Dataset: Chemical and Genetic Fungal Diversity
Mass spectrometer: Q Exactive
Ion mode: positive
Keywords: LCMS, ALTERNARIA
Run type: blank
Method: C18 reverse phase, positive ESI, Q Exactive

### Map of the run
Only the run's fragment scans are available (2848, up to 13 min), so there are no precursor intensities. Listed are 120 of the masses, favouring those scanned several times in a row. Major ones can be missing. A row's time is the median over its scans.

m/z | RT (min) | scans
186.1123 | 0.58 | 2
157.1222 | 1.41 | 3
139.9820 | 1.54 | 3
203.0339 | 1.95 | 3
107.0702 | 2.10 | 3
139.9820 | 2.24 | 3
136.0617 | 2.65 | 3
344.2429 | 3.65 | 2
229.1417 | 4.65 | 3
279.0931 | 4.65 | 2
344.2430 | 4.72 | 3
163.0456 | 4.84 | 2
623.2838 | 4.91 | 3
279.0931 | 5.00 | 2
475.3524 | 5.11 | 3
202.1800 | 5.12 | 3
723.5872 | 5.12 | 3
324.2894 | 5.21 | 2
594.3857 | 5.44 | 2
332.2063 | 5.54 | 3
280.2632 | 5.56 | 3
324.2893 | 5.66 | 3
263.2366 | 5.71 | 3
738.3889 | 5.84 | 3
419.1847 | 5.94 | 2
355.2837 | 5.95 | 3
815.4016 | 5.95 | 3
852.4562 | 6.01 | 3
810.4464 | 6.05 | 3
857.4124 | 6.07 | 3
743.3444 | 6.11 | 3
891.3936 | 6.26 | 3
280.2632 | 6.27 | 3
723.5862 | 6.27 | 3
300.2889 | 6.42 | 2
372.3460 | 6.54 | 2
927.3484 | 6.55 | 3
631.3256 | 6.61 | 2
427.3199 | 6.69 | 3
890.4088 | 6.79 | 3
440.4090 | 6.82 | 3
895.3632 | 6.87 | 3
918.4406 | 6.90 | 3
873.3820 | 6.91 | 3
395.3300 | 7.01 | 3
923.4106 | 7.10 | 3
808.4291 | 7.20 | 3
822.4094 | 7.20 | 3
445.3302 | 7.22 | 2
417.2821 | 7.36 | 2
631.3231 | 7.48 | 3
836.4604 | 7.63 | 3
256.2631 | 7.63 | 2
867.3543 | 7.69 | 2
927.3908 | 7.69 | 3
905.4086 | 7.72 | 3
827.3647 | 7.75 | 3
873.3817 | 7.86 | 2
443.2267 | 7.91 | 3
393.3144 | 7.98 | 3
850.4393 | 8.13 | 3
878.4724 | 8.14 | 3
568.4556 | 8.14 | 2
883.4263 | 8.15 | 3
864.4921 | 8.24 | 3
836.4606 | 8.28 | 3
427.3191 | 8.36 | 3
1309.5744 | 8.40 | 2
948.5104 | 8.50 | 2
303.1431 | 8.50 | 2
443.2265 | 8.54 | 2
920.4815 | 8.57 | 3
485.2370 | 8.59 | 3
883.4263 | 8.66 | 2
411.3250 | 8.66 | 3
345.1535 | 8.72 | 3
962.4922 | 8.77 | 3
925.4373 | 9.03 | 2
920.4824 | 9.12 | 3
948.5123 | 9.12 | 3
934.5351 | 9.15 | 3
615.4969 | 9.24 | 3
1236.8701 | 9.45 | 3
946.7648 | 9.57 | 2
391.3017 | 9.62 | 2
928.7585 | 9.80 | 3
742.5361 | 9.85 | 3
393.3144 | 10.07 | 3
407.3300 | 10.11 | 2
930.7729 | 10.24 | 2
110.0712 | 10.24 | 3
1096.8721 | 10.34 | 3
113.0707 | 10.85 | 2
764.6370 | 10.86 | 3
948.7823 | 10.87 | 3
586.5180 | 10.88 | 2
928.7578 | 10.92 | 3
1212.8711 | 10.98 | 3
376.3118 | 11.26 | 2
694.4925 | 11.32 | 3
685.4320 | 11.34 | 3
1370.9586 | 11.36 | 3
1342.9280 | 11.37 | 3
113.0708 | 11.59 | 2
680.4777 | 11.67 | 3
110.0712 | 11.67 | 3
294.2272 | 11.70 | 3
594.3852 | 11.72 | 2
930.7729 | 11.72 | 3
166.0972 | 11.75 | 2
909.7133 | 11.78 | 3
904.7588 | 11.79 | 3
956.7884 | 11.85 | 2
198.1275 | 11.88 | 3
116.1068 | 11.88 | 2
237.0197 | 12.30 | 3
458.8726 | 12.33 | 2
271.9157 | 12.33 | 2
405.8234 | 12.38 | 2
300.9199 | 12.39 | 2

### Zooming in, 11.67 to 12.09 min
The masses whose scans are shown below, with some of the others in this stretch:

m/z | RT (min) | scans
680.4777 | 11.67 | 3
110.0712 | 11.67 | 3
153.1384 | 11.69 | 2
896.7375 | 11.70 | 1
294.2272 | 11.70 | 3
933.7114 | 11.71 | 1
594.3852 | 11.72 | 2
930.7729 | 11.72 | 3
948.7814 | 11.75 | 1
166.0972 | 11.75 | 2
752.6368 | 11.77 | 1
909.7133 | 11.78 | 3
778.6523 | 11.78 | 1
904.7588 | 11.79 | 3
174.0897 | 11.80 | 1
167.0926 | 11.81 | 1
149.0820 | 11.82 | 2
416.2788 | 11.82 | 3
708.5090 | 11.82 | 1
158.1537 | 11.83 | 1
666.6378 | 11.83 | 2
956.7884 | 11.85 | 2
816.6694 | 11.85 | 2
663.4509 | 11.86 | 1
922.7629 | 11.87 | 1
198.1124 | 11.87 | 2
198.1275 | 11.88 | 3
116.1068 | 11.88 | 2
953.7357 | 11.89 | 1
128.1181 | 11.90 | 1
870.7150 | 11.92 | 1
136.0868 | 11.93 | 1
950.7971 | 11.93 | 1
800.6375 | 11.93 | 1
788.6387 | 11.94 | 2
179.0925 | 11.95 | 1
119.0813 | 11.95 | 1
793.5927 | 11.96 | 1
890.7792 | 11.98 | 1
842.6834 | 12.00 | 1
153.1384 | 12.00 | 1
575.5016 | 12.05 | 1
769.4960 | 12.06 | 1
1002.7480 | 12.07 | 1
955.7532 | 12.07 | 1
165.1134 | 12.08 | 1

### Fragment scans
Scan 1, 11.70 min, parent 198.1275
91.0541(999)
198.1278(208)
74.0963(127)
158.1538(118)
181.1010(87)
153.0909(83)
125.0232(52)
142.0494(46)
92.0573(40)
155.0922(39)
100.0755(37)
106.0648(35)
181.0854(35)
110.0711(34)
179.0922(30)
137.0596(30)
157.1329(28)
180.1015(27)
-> Ion formula C14H16N+; adduct and structure open. (p = 0.98). Likely class: Benzene and substituted derivatives. This scan alone may not settle the call.
Peak formulas, by exact mass:
198.1278 = C14H16N+ precursor
181.1010 = C14H13+ loss of NH3
91.0541 = C7H7+ loss of C7H9N

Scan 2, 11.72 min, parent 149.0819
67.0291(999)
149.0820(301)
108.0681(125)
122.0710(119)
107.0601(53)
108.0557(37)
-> Ion formula C7H9N4+; adduct and structure open. (p = 1.00).
Peak formulas, by exact mass:
149.0820 = C7H9N4+ precursor
122.0710 = C6H8N3+ loss of HCN
108.0681 = C6H8N2+•
107.0601 = C6H7N2+ loss of CH2N2
67.0291 = C3H3N2+ loss of C4H6N2

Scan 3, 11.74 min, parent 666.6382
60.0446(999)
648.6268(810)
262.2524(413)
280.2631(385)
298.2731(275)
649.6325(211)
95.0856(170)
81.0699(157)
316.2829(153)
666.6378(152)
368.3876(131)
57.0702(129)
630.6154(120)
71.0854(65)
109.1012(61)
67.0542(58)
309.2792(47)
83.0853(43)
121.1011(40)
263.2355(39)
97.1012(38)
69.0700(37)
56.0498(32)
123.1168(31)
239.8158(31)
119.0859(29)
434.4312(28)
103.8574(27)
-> Likely formula C42H83NO4 ([M+H]+, ion C42H84NO4+). (p = 0.97).
Peak formulas, by exact mass:
666.6378 = C42H84NO4+ precursor
648.6268 = C42H82NO3+ loss of H2O
630.6154 = C42H80NO2+ loss of 2 H2O
368.3876 = C24H50NO+
309.2792 = C20H37O2+
298.2731 = C18H36NO2+
280.2631 = C18H34NO+
262.2524 = C18H32N+
109.1012 = C8H13+
95.0856 = C7H11+
83.0853 = C6H11+
81.0699 = C6H9+
71.0854 = C5H11+
67.0542 = C5H7+
60.0446 = C2H6NO+
57.0702 = C4H9+

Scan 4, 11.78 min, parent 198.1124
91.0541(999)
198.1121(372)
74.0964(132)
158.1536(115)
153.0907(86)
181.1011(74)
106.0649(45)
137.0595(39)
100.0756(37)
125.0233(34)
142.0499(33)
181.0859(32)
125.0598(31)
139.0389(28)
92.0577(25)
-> Ion formula C10H16NO3+; adduct and structure open. (p = 1.00).
Ranked candidates for C10H12O3 [M+NH4]+:
Ethyl (R)-(-)-mandelate, CCOC(=O)C(O)c1ccccc1 0.11
benzyl lactate, CC(O)C(=O)OCc1ccccc1 0.06
not listed 0.83
Peak formulas, by exact mass:
198.1121 = C10H16NO3+ precursor
153.0907 = C9H13O2+ loss of CH3NO
106.0649 = C7H8N+ loss of C3H8O3
91.0541 = C7H7+ loss of C3H9NO3
74.0964 = C4H12N+ loss of C6H4O3

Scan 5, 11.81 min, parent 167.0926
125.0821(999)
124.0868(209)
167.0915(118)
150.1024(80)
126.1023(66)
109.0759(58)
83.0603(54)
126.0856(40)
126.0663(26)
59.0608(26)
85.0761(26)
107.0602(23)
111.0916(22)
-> Likely formula C7H10N4O ([M+H]+, ion C7H11N4O+). (p = 0.95). Likely class: Organonitrogen compounds.
Ranked candidates for C7H10N4O [M+H]+:
CC(=O)Nc1nc(C)nc(C)n1 (in silico) 0.06
CC(=O)Nc1nnc(C)c(C)n1 (in silico) 0.05
N-[6-(methylamino)pyrimidin-4-yl]acetamide, CNc1cc(NC(C)=O)ncn1 0.04
not listed 0.85
Peak formulas, by exact mass:
167.0915 = C7H11N4O+ precursor
125.0821 = C5H9N4+ loss of C2H2O
124.0868 = C6H10N3+ loss of HNCO
109.0759 = C6H9N2+ loss of CH2N2O
83.0603 = C4H7N2+ loss of C3H4N2O

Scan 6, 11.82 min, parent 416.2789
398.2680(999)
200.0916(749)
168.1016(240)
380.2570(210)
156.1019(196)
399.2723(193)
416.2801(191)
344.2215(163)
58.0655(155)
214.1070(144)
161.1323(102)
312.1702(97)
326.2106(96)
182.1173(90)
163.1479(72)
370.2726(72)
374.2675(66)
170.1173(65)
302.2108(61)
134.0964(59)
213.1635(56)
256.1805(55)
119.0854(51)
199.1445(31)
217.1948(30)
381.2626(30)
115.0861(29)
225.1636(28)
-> Level 3: related to the [M+H]+ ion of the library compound, CCC(C)c1c(O)c(C(=O)C2C3C(C)CC(C)CC3C=CC2C2(C)OC2C)c(O)n1C, with -CH2 (-14.0157 Da). Formula C25H37NO4, [M+H]+. Treat the relationship as a lead only.
Peak formulas, by exact mass:
416.2801 = C25H38NO4+ precursor
398.2680 = C25H36NO3+ loss of H2O
380.2570 = C25H34NO2+ loss of 2 H2O
374.2675 = C23H36NO3+ loss of C2H2O
370.2726 = C24H36NO2+ loss of CH2O2
344.2215 = C21H30NO3+ loss of C4H8O
326.2106 = C21H28NO2+ loss of C4H10O2
302.2108 = C19H28NO2+ loss of C6H10O2
225.1636 = C17H21+ loss of C8H17NO4
217.1948 = C16H25+ loss of C9H13NO4
214.1070 = C10H16NO4+
213.1635 = C16H21+
200.0916 = C9H14NO4+
182.1173 = C10H16NO2+
170.1173 = C9H16NO2+
168.1016 = C9H14NO2+
163.1479 = C12H19+
161.1323 = C12H17+
156.1019 = C8H14NO2+
119.0854 = C9H11+

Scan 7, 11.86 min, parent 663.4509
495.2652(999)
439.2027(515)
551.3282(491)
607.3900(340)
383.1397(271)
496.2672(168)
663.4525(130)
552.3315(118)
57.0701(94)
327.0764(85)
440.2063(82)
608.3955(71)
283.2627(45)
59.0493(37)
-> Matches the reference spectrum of Tris(2,4-di-tert-butylphenyl)phosphate. Formula C42H63O4P, ion [M+H]+, structure C(C)(C)(C)c1cc(C(C)(C)C)ccc1OP(=O)(Oc1ccc(C(C)(C)C)cc1C(C)(C)C)Oc1ccc(C(C)(C)C)cc1C(C)(C)C. Belongs to Organic acids and derivatives / Organic phosphoric acids and derivatives.
Peak formulas, by exact mass:
663.4525 = C42H64O4P+ precursor
607.3900 = C38H56O4P+ loss of C4H8
551.3282 = C34H48O4P+ loss of C8H16
495.2652 = C30H40O4P+ loss of C12H24
439.2027 = C26H32O4P+
383.1397 = C22H24O4P+
327.0764 = C18H16O4P+

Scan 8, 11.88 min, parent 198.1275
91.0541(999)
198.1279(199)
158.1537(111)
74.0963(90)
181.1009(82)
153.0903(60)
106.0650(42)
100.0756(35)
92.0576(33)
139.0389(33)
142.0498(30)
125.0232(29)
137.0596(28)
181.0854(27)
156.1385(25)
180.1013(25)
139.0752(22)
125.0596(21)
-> Ion formula C14H16N+; adduct and structure open. (p = 1.00).
Peak formulas, by exact mass:
198.1279 = C14H16N+ precursor
181.1009 = C14H13+ loss of NH3
106.0650 = C7H8N+ loss of C7H8
91.0541 = C7H7+ loss of C7H9N

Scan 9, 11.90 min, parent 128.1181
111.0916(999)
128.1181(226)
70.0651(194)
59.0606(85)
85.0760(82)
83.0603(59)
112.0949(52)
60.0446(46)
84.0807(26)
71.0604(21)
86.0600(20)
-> Ion formula C6H14N3+; adduct and structure open. (p = 1.00).
Ranked candidates for C6H13N3 [M+H]+:
2-(2-methyl-4,5-dihydroimidazol-1-yl)ethanamine, CC1=NCCN1CCN 0.10
not listed 0.90
Peak formulas, by exact mass:
128.1181 = C6H14N3+ precursor
111.0916 = C6H11N2+ loss of NH3
85.0760 = C4H9N2+ loss of C2H5N
83.0603 = C4H7N2+ loss of C2H7N
70.0651 = C4H8N+ loss of C2H6N2
59.0606 = C2H7N2+ loss of C4H7N

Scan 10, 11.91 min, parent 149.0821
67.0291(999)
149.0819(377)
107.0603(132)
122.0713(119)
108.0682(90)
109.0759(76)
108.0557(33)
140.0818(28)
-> Ion formula C7H9N4+; adduct and structure open. (p = 1.00).
Peak formulas, by exact mass:
149.0819 = C7H9N4+ precursor
122.0713 = C6H8N3+ loss of HCN
109.0759 = C6H9N2+ loss of CN2
107.0603 = C6H7N2+ loss of CH2N2
67.0291 = C3H3N2+ loss of C4H6N2

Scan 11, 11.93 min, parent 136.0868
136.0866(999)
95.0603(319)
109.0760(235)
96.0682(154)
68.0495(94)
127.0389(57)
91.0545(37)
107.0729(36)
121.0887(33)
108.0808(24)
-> Ion formula C7H10N3+; adduct and structure open. (p = 1.00).
Peak formulas, by exact mass:
136.0866 = C7H10N3+ precursor
109.0760 = C6H9N2+ loss of HCN
95.0603 = C5H7N2+ loss of C2H3N
68.0495 = C4H6N+ loss of C3H4N2

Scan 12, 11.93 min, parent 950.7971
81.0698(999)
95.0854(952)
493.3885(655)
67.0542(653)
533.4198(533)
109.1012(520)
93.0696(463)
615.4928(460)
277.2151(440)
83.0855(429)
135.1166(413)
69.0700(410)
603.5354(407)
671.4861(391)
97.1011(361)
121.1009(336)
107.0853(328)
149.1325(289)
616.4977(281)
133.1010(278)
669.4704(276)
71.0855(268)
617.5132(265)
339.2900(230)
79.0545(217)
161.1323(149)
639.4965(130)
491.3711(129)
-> Tentative composition C57H108NO9+.
Peak formulas, by exact mass:
617.5132 = C39H69O5+
603.5354 = C39H71O4+
533.4198 = C33H57O5+
493.3885 = C30H53O5+
491.3711 = C30H51O5+
339.2900 = C21H39O3+
277.2151 = C18H29O2+
161.1323 = C12H17+
149.1325 = C11H17+
135.1166 = C10H15+
133.1010 = C10H13+
121.1009 = C9H13+
109.1012 = C8H13+
107.0853 = C8H11+
97.1011 = C7H13+
95.0854 = C7H11+
93.0696 = C7H9+
83.0855 = C6H11+
81.0698 = C6H9+
79.0545 = C6H7+
71.0855 = C5H11+
69.0700 = C5H9+
67.0542 = C5H7+

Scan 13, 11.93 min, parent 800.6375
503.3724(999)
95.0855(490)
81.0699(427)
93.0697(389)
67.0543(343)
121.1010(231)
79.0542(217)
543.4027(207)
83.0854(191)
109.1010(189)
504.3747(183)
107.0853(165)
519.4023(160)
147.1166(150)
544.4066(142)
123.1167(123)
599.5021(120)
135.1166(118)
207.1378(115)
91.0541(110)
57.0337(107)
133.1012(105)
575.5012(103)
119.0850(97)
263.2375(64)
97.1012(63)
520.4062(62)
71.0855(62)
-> Tentative composition C47H87NNaO7+. Another ion of the same compound would help confirm this. (p = 0.76).
Peak formulas, by exact mass:
543.4027 = C32H56NaO5+
503.3724 = C31H51O5+
263.2375 = C18H31O+
207.1378 = C13H19O2+
147.1166 = C11H15+
135.1166 = C10H15+
133.1012 = C10H13+
123.1167 = C9H15+
121.1010 = C9H13+
119.0850 = C9H11+
109.1010 = C8H13+
107.0853 = C8H11+
97.1012 = C7H13+
95.0855 = C7H11+
93.0697 = C7H9+
91.0541 = C7H7+
83.0854 = C6H11+
81.0699 = C6H9+
79.0542 = C6H7+
71.0855 = C5H11+
67.0543 = C5H7+
57.0337 = C3H5O+

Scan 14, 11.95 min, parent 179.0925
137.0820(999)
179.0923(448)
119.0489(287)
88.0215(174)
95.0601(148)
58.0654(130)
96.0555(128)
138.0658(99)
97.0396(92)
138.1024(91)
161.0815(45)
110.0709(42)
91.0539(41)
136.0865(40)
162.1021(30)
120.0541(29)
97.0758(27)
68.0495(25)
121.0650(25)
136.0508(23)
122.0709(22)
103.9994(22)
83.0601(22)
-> Ion formula C8H11N4O+; adduct and structure open. (p = 0.99).
Peak formulas, by exact mass:
179.0923 = C8H11N4O+ precursor
161.0815 = C8H9N4+ loss of H2O
138.0658 = C6H8N3O+ loss of C2H3N
137.0820 = C6H9N4+ loss of C2H2O
136.0865 = C7H10N3+ loss of HNCO
110.0709 = C5H8N3+ loss of C3H3NO
97.0396 = C4H5N2O+ loss of C4H6N2
96.0555 = C4H6N3+ loss of C4H5NO
95.0601 = C5H7N2+ loss of C3H4N2O
58.0654 = C3H8N+ loss of C5H3N3O

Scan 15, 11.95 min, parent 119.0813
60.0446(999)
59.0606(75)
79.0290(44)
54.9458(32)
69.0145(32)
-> Ion formula C4H11N2O2+; adduct and structure open. (p = 1.00). Likely class: Carboxylic acids and derivatives.
Peak formulas, by exact mass:
60.0446 = C2H6NO+ loss of C2H5NO
59.0606 = C2H7N2+ loss of C2H4O2

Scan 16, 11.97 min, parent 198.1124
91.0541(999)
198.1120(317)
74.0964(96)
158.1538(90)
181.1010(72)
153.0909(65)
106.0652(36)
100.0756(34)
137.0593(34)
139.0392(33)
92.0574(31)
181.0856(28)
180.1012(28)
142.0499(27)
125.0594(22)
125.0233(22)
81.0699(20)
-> Ion formula C10H16NO3+; adduct and structure open. (p = 1.00).
Peak formulas, by exact mass:
198.1120 = C10H16NO3+ precursor
153.0909 = C9H13O2+ loss of CH3NO
91.0541 = C7H7+ loss of C3H9NO3
74.0964 = C4H12N+ loss of C6H4O3

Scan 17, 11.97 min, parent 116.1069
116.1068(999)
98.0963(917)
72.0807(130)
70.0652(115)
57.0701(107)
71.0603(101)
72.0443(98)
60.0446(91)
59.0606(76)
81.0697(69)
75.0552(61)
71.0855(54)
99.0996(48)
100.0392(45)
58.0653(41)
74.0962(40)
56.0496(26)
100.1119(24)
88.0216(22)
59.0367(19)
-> Ion formula C6H14NO+; adduct and structure open. (p = 1.00).
Peak formulas, by exact mass:
116.1068 = C6H14NO+ precursor
98.0963 = C6H12N+ loss of H2O
81.0697 = C6H9+ loss of H2O + NH3
74.0962 = C4H12N+ loss of C2H2O
72.0807 = C4H10N+ loss of C2H4O
72.0443 = C3H6NO+ loss of C3H8
71.0855 = C5H11+ loss of CH3NO
70.0652 = C4H8N+ loss of C2H6O
60.0446 = C2H6NO+ loss of C4H8
58.0653 = C3H8N+ loss of C3H6O
57.0701 = C4H9+ loss of C2H5NO

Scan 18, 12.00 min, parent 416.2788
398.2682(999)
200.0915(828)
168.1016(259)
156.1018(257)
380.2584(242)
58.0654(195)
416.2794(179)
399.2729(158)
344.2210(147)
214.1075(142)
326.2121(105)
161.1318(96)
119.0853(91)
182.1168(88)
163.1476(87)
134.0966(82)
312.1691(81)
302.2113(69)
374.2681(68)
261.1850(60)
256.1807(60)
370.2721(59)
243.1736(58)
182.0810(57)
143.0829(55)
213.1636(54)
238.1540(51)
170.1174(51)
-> Level 3: related to the [M+H]+ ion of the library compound, CCC(C)c1c(O)c(C(=O)C2C3C(C)CC(C)CC3C=CC2C2(C)OC2C)c(O)n1C, with -CH2 (-14.0157 Da). So [M+H]+ of C25H37NO4. The formula is firmer than the structure.
Peak formulas, by exact mass:
416.2794 = C25H38NO4+ precursor
398.2682 = C25H36NO3+ loss of H2O
380.2584 = C25H34NO2+ loss of 2 H2O
374.2681 = C23H36NO3+ loss of C2H2O
370.2721 = C24H36NO2+ loss of CH2O2
344.2210 = C21H30NO3+ loss of C4H8O
326.2121 = C21H28NO2+ loss of C4H10O2
302.2113 = C19H28NO2+ loss of C6H10O2
261.1850 = C17H25O2+ loss of C8H13NO2
243.1736 = C17H23O+ loss of C8H15NO3
214.1075 = C10H16NO4+
213.1636 = C16H21+
200.0915 = C9H14NO4+
182.1168 = C10H16NO2+
182.0810 = C9H12NO3+
170.1174 = C9H16NO2+
168.1016 = C9H14NO2+
163.1476 = C12H19+
161.1318 = C12H17+
156.1018 = C8H14NO2+
119.0853 = C9H11+

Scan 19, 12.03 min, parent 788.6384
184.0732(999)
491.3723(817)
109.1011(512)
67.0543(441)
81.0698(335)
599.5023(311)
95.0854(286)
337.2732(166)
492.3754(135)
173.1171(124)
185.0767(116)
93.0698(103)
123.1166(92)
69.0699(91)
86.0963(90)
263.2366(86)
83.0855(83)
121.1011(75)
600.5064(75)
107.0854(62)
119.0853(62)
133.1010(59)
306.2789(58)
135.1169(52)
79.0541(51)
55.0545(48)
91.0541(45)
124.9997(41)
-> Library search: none. No confident formula. Small ions: 173.1171 C9H17O3+, 135.1169 C10H15+, 133.1010 C10H13+, 123.1166 C9H15+, 121.1011 C9H13+, 119.0853 C9H11+, 109.1011 C8H13+, 107.0854 C8H11+, 95.0854 C7H11+, 93.0698 C7H9+, 86.0963 C5H12N+, 83.0855 C6H11+, 81.0698 C6H9+, 79.0541 C6H7+, 69.0699 C5H9+, 67.0543 C5H7+.

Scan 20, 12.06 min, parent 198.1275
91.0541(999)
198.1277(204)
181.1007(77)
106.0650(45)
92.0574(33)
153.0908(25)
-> Ion formula C14H16N+; adduct and structure open. (p = 1.00). Likely class: Benzene and substituted derivatives.
Peak formulas, by exact mass:
198.1277 = C14H16N+ precursor
181.1007 = C14H13+ loss of NH3
106.0650 = C7H8N+ loss of C7H8
91.0541 = C7H7+ loss of C7H9N

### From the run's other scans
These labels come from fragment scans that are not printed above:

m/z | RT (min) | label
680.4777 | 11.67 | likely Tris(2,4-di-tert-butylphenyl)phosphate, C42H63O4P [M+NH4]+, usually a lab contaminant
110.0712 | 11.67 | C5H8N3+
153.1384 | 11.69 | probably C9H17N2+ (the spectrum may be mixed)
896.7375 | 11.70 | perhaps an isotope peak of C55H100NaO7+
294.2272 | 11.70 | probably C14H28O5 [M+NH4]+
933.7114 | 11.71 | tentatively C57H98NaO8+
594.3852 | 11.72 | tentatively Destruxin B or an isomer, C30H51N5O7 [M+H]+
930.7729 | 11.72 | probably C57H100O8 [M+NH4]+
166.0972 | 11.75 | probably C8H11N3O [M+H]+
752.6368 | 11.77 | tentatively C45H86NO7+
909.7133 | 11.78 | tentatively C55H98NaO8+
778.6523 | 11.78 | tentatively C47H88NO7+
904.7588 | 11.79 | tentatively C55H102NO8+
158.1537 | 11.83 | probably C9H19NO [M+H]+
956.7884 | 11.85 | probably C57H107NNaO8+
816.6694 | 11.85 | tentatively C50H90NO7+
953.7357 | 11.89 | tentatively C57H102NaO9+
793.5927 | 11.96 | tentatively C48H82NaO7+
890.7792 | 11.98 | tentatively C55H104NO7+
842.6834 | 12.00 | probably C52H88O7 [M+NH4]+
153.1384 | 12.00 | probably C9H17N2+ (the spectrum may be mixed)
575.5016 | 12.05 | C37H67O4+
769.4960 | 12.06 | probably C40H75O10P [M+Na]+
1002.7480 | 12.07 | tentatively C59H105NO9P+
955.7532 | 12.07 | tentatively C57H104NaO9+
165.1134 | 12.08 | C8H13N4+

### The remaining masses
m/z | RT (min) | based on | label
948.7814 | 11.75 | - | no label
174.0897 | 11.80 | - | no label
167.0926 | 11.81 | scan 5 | probably C7H10N4O [M+H]+
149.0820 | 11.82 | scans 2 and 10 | C7H9N4+
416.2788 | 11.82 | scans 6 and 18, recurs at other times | probably C25H37NO4 [M+H]+ (perhaps background, or a peak's tail)
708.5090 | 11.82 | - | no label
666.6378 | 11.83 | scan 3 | probably C42H83NO4 [M+H]+
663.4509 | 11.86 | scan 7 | putatively Tris(2,4-di-tert-butylphenyl)phosphate, C42H63O4P [M+H]+, usually a lab contaminant
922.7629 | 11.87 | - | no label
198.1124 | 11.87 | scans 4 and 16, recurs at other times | C10H16NO3+ (perhaps background, or a peak's tail)
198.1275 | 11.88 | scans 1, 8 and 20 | probably C14H16N+
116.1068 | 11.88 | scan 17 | C6H14NO+
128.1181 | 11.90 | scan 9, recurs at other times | C6H14N3+ (perhaps background, or a peak's tail)
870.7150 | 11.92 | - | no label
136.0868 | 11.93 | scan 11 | C7H10N3+
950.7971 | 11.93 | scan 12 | tentatively C57H108NO9+
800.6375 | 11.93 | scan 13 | tentatively C47H87NNaO7+
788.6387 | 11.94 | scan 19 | no label
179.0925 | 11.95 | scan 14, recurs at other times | C8H11N4O+ (perhaps background, or a peak's tail)
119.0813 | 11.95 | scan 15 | C4H11N2O2+